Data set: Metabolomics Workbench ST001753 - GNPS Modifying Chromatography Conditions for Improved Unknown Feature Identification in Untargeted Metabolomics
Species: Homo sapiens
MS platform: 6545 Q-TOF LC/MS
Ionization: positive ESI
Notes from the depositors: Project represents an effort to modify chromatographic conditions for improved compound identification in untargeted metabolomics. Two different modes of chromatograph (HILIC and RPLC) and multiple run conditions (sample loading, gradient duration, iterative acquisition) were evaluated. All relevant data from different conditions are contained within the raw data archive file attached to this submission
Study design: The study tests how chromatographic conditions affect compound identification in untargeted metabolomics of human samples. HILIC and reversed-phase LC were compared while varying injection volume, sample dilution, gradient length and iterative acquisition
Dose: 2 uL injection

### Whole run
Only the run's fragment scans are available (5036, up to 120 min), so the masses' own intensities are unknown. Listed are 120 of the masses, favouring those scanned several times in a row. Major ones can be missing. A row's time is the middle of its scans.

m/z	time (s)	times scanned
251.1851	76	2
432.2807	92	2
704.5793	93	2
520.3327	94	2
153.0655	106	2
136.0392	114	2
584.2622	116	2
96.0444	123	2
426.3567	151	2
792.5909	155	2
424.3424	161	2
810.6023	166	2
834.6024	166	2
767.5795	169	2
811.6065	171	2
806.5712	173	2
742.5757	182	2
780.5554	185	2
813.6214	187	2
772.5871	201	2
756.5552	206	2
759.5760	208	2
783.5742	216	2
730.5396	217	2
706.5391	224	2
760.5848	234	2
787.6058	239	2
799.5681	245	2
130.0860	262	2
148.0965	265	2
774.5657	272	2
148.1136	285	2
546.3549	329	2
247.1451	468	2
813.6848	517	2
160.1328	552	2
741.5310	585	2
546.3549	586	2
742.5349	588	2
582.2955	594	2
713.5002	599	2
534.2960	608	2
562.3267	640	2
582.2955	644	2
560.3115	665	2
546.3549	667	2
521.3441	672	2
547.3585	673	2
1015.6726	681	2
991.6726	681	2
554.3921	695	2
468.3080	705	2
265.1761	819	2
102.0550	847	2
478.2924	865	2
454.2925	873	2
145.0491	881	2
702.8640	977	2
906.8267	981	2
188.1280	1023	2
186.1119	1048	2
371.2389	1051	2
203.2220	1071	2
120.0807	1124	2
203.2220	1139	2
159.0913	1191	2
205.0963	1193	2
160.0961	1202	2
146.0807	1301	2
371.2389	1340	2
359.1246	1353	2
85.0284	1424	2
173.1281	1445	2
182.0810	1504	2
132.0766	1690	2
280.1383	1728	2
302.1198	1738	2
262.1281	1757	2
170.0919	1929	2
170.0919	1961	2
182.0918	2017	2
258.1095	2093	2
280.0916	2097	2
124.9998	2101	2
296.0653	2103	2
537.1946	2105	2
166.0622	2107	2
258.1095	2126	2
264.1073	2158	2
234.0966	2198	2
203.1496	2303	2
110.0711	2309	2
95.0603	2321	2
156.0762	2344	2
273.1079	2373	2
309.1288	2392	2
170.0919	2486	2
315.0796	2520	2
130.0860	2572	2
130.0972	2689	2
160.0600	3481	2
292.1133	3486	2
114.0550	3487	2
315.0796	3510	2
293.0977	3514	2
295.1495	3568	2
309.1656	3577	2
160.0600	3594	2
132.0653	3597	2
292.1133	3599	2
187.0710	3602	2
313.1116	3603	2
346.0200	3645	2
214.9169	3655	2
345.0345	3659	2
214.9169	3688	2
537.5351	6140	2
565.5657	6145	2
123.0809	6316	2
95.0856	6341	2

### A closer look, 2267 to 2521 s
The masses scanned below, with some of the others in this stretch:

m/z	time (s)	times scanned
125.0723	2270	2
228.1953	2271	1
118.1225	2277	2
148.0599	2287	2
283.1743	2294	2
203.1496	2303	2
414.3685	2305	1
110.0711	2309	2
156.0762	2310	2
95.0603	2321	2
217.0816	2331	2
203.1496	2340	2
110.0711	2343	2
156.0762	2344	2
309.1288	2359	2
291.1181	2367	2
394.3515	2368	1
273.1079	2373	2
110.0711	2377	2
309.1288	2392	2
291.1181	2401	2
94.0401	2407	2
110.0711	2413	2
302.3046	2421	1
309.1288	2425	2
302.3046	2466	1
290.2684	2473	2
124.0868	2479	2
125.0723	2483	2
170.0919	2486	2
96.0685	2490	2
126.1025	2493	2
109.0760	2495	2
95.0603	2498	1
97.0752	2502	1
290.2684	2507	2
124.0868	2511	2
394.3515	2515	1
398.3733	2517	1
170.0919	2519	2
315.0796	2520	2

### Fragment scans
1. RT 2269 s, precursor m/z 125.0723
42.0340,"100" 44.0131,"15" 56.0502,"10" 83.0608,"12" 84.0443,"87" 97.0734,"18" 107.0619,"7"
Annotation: The ion is C6H9N2O+. Confidence 0.91.
Peak formulas, by exact mass:
  42.0340: C2H4N+
  44.0131: CH2NO+
  56.0502: C3H6N+
  83.0608: C4H7N2+
  84.0443: C4H6NO+

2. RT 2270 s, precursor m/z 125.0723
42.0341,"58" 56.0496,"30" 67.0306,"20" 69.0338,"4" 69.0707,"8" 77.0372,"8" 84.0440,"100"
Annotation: The ion is C6H9N2O+. Confidence 0.91.
Peak formulas, by exact mass:
  42.0341: C2H4N+
  56.0496: C3H6N+
  84.0440: C4H6NO+

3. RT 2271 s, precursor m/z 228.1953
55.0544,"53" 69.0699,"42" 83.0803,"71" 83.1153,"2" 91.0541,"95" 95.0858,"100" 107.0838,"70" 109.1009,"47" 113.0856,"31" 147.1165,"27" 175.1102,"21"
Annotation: The ion is C13H26NO2+. Confidence 0.97.
Peak formulas, by exact mass:
  55.0544: C4H7+
  69.0699: C5H9+
  91.0541: C7H7+
  95.0858: C7H11+
  109.1009: C8H13+
  147.1165: C11H15+

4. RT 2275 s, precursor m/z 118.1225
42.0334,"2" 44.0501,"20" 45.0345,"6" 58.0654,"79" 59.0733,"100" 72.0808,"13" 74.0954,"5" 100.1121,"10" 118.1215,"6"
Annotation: The ion is C6H16NO+. Confidence 1.00.
Peak formulas, by exact mass:
  44.0501: C2H6N+
  58.0654: C3H8N+
  72.0808: C4H10N+
  74.0954: C4H12N+
  100.1121: C6H14N+
  118.1215: C6H16NO+ precursor

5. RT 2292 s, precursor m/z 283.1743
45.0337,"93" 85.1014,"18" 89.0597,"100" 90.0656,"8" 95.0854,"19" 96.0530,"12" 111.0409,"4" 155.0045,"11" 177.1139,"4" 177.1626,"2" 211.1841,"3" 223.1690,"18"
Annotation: Ion C12H27O7+, likely [M+H]+ of C12H26O7; structure open. Confidence 0.91.
Peak formulas, by exact mass:
  45.0337: C2H5O+
  85.1014: C6H13+
  89.0597: C4H9O2+
  95.0854: C7H11+
Structure candidates for C12H26O7 [M+H]+, most likely first:
  Hexaethylene glycol, OCCOCCOCCOCCOCCOCCO: 0.33
  other: 0.67

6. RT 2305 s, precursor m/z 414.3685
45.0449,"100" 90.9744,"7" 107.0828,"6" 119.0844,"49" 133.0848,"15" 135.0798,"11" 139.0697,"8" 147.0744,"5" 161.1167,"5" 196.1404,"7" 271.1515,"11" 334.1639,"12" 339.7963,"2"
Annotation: Ranked ion formulas (unconfirmed): C23H48N3O3+ 0.61. Top candidate: [M+H]+ of C23H47N3O3. Under C23H48N3O3+: assigned product ions: 161.1167 C8H17O3+, 135.0798 C9H11O+, 119.0844 C9H11+.

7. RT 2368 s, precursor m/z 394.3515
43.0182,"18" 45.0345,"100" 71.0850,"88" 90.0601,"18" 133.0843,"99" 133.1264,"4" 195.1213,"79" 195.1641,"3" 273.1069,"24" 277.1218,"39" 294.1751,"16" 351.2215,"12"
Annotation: Ion C21H48NO5+, likely [M+NH4]+ of C21H44O5; structure open.

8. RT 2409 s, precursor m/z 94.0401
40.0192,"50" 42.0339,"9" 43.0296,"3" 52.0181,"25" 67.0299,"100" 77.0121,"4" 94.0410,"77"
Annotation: Tentative composition C4H4N3+. This spectrum alone may not be enough to confirm it. Confidence 0.83.
Peak formulas, by exact mass:
  52.0181: C3H2N+
  67.0299: C3H3N2+
Structure candidates for C4H3N3 [M+H]+, most likely first:
  1H-imidazole-5-carbonitrile, N#Cc1cnc[nH]1: 0.06
  2-(aminomethylidene)propanedinitrile, N#CC(C#N)=CN: 0.05
  other: 0.89

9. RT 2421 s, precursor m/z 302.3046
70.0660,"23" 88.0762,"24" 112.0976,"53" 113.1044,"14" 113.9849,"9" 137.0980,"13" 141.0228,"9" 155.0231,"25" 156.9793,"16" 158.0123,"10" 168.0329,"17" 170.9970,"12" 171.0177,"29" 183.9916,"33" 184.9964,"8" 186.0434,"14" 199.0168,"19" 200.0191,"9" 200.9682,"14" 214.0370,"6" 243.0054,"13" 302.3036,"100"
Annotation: Tentative composition C18H40NO2+. Some main peaks are unassigned, so the spectrum may be mixed.

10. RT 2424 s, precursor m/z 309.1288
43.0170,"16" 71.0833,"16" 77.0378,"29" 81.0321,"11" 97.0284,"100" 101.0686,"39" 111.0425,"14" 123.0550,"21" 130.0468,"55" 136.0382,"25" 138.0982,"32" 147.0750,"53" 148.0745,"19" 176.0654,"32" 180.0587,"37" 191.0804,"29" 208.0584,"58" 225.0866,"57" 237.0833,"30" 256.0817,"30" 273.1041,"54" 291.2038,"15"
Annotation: Tentative composition C11H21N2O8+. Confidence 0.53.
Peak formulas, by exact mass:
  43.0170: C2H3O+
  77.0378: C6H5+
  97.0284: C5H5O2+
  123.0550: C6H7N2O+
  136.0382: C7H6NO2+
  148.0745: C9H10NO+
  191.0804: C10H11N2O2+
  225.0866: C10H13N2O4+
  256.0817: C11H14NO6+

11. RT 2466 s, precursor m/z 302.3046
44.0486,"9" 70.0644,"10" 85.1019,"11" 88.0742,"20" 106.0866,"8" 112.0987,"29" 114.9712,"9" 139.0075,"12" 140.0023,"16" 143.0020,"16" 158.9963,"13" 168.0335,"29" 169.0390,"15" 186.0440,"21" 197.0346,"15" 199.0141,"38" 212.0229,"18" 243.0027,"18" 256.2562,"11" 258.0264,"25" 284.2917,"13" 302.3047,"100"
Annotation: Tentative composition C18H40NO2+. Some main peaks are unassigned, so the spectrum may be mixed.

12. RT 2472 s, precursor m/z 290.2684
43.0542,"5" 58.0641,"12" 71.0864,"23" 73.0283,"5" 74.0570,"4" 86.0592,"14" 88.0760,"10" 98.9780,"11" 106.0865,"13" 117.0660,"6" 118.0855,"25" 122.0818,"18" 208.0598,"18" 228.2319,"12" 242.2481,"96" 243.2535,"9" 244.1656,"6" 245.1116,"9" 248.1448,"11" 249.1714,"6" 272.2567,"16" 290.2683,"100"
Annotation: Tentative composition C16H36NO3+. Confidence 0.87.
Peak formulas, by exact mass:
  43.0542: C3H7+
  58.0641: C3H8N+
  73.0283: C3H5O2+
  86.0592: C4H8NO+
  88.0760: C4H10NO+
  106.0865: C4H12NO2+
  118.0855: C5H12NO2+
  122.0818: C4H12NO3+
  228.2319: C14H30NO+
  242.2481: C15H32NO+
  272.2567: C16H34NO2+
  290.2683: C16H36NO3+ precursor

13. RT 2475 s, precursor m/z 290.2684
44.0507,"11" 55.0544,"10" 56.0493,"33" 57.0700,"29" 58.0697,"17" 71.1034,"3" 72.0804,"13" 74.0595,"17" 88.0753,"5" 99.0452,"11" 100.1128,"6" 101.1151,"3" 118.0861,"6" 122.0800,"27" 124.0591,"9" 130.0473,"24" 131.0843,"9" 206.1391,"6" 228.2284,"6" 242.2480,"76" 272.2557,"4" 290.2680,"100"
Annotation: The ion is C16H36NO3+. Confidence 0.98.
Peak formulas, by exact mass:
  55.0544: C4H7+
  56.0493: C3H6N+
  57.0700: C4H9+
  72.0804: C4H10N+
  74.0595: C3H8NO+
  88.0753: C4H10NO+
  100.1128: C6H14N+
  118.0861: C5H12NO2+
  122.0800: C4H12NO3+
  242.2480: C15H32NO+
  290.2680: C16H36NO3+ precursor

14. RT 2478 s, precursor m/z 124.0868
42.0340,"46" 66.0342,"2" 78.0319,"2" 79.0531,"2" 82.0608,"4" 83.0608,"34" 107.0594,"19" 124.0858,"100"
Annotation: The ion is C6H10N3+. Confidence 1.00.
Peak formulas, by exact mass:
  42.0340: C2H4N+
  66.0342: C4H4N+
  83.0608: C4H7N2+
  107.0594: C6H7N2+
  124.0858: C6H10N3+ precursor

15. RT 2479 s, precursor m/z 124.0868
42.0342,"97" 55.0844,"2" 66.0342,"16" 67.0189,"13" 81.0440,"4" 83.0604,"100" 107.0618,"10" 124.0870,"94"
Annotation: The ion is C6H10N3+. Confidence 1.00.
Peak formulas, by exact mass:
  42.0342: C2H4N+
  66.0342: C4H4N+
  83.0604: C4H7N2+
  124.0870: C6H10N3+ precursor

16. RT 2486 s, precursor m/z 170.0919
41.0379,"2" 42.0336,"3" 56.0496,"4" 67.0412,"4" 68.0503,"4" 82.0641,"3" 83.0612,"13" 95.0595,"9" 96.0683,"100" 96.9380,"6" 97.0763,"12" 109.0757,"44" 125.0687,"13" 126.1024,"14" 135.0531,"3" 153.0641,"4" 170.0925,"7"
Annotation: Neutral formula C7H11N3O2 ([M+H]+); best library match 3-methylhistidine, SMILES Cn1cncc1CC(N)C(=O)O. Could also be 1-Methyl-L-histidine (Cn1cnc(CC(N)C(=O)O)c1).
Peak formulas, by exact mass:
  68.0503: C4H6N+
  83.0612: C4H7N2+
  95.0595: C5H7N2+
  97.0763: C5H9N2+
  109.0757: C6H9N2+
  126.1024: C6H12N3+
  170.0925: C7H12N3O2+ precursor

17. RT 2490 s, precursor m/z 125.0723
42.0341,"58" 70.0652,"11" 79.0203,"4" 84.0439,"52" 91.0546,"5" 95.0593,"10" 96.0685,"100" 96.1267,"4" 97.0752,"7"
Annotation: The ion is C6H9N2O+. Confidence 0.90.
Peak formulas, by exact mass:
  42.0341: C2H4N+
  70.0652: C4H8N+
  84.0439: C4H6NO+
  95.0593: C5H7N2+
  97.0752: C5H9N2+

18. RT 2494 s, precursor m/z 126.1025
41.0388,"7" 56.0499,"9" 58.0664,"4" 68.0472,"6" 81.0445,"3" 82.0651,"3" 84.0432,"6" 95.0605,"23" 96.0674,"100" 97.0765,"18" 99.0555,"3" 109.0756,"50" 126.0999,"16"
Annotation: Level 2: 3-methylhistamine | C6H11N3 | [M+H]+ | Cn1cncc1CCN.
Peak formulas, by exact mass:
  56.0499: C3H6N+
  81.0445: C4H5N2+
  82.0651: C5H8N+
  95.0605: C5H7N2+
  97.0765: C5H9N2+
  109.0756: C6H9N2+

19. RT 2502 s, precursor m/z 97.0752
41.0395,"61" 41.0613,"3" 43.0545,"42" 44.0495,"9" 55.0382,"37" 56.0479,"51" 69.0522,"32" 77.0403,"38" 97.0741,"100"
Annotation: Low-mass fragments fit 44.0495 C2H6N+, 43.0545 C3H7+.

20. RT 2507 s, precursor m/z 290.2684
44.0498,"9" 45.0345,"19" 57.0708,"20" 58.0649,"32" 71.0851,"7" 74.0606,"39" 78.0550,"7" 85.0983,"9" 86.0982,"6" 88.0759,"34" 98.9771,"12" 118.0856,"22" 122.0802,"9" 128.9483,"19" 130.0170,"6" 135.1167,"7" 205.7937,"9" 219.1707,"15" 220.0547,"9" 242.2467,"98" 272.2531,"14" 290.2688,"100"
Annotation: The ion is C16H36NO3+. Confidence 0.96.
Peak formulas, by exact mass:
  44.0498: C2H6N+
  58.0649: C3H8N+
  71.0851: C5H11+
  74.0606: C3H8NO+
  78.0550: C2H8NO2+
  88.0759: C4H10NO+
  118.0856: C5H12NO2+
  122.0802: C4H12NO3+
  135.1167: C10H15+
  242.2467: C15H32NO+
  290.2688: C16H36NO3+ precursor
Structure candidates for C16H32O3 [M+NH4]+, most likely first:
  16-hydroxypalmitic acid, O=C(O)CCCCCCCCCCCCCCCO: 0.07
  hydroxyhexadecanoate, CCCCCCCCCCCCCCC(O)C(=O)O: 0.06
  other: 0.87

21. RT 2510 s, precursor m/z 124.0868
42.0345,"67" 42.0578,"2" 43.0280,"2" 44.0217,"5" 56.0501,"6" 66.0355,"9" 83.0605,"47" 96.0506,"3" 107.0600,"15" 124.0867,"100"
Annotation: The ion is C6H10N3+. Confidence 1.00.
Peak formulas, by exact mass:
  42.0345: C2H4N+
  56.0501: C3H6N+
  83.0605: C4H7N2+
  107.0600: C6H7N2+
  124.0867: C6H10N3+ precursor

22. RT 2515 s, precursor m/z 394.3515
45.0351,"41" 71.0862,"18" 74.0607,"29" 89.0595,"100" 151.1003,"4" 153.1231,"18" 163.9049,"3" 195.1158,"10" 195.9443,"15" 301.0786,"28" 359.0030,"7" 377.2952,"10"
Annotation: Low-mass fragments fit 89.0595 C4H9O2+, 74.0607 C3H8NO+, 71.0862 C5H11+.

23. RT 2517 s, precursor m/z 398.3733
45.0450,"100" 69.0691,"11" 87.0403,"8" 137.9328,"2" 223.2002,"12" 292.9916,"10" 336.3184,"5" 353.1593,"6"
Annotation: Low-mass fragments fit 69.0691 C5H9+. Ranked ion formulas (unconfirmed): C23H48N3O2+ 0.26.

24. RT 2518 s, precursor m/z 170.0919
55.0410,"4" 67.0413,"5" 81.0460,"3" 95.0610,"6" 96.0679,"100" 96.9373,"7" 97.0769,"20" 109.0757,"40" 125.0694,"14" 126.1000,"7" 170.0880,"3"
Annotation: [M+H]+ of 3-methylhistidine (C7H11N3O2); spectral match. Cn1cncc1CC(N)C(=O)O The spectrum does not separate it from 1-Methyl-L-histidine (Cn1cnc(CC(N)C(=O)O)c1).
Peak formulas, by exact mass:
  95.0610: C5H7N2+
  109.0757: C6H9N2+

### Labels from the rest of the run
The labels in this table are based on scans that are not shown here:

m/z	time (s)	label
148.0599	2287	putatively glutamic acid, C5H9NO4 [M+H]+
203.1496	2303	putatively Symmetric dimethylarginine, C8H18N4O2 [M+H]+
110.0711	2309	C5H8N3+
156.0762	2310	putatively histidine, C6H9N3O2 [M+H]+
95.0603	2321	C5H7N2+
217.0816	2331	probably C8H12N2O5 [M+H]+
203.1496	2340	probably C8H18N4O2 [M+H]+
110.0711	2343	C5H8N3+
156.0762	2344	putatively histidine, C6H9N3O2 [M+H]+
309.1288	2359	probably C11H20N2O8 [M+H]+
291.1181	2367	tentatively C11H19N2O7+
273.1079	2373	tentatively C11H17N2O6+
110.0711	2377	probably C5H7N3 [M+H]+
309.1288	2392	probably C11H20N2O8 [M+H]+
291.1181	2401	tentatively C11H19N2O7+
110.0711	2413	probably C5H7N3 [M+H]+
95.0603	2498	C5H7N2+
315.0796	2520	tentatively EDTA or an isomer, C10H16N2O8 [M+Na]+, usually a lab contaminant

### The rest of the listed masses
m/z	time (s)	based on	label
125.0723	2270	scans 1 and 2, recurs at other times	C6H9N2O+ (perhaps background, or a peak's tail)
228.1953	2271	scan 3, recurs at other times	C13H26NO2+ (perhaps background, or a peak's tail)
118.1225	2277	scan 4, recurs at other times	C6H16NO+ (perhaps background, or a peak's tail)
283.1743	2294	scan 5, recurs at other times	probably C12H26O7 [M+H]+ (perhaps background, or a peak's tail)
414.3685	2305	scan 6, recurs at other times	unlabelled (perhaps background, or a peak's tail)
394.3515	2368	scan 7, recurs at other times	probably C21H44O5 [M+NH4]+ (perhaps background, or a peak's tail)
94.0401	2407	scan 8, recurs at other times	tentatively C4H4N3+ (perhaps background, or a peak's tail)
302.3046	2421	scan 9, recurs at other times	tentatively C18H40NO2+ (the spectrum may be mixed) (perhaps background, or a peak's tail)
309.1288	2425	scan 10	tentatively C11H21N2O8+
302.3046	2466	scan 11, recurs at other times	tentatively C18H40NO2+ (the spectrum may be mixed) (perhaps background, or a peak's tail)
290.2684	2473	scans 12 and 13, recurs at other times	tentatively C16H36NO3+ (perhaps background, or a peak's tail)
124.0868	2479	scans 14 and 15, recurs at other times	C6H10N3+ (perhaps background, or a peak's tail)
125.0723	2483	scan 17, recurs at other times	C6H9N2O+ (perhaps background, or a peak's tail)
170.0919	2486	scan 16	putatively 3-methylhistidine or an isomer, C7H11N3O2 [M+H]+
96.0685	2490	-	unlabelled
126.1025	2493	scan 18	putatively 3-methylhistamine, C6H11N3 [M+H]+
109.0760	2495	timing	probably [M+H-NH3]+ of the molecule that gives 126.1025 (putatively 3-methylhistamine)
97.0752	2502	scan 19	unlabelled
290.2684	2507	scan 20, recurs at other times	C16H36NO3+ (perhaps background, or a peak's tail)
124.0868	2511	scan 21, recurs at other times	C6H10N3+ (perhaps background, or a peak's tail)
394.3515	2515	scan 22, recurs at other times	unlabelled (perhaps background, or a peak's tail)
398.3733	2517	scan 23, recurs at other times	unlabelled (perhaps background, or a peak's tail)
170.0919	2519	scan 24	putatively 3-methylhistidine or an isomer, C7H11N3O2 [M+H]+

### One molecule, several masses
- At 2493 s, 2 masses probably come from one molecule, putatively 3-methylhistamine (C6H11N3): 126.1025 [M+H]+ and 109.0760 [M+H-NH3]+.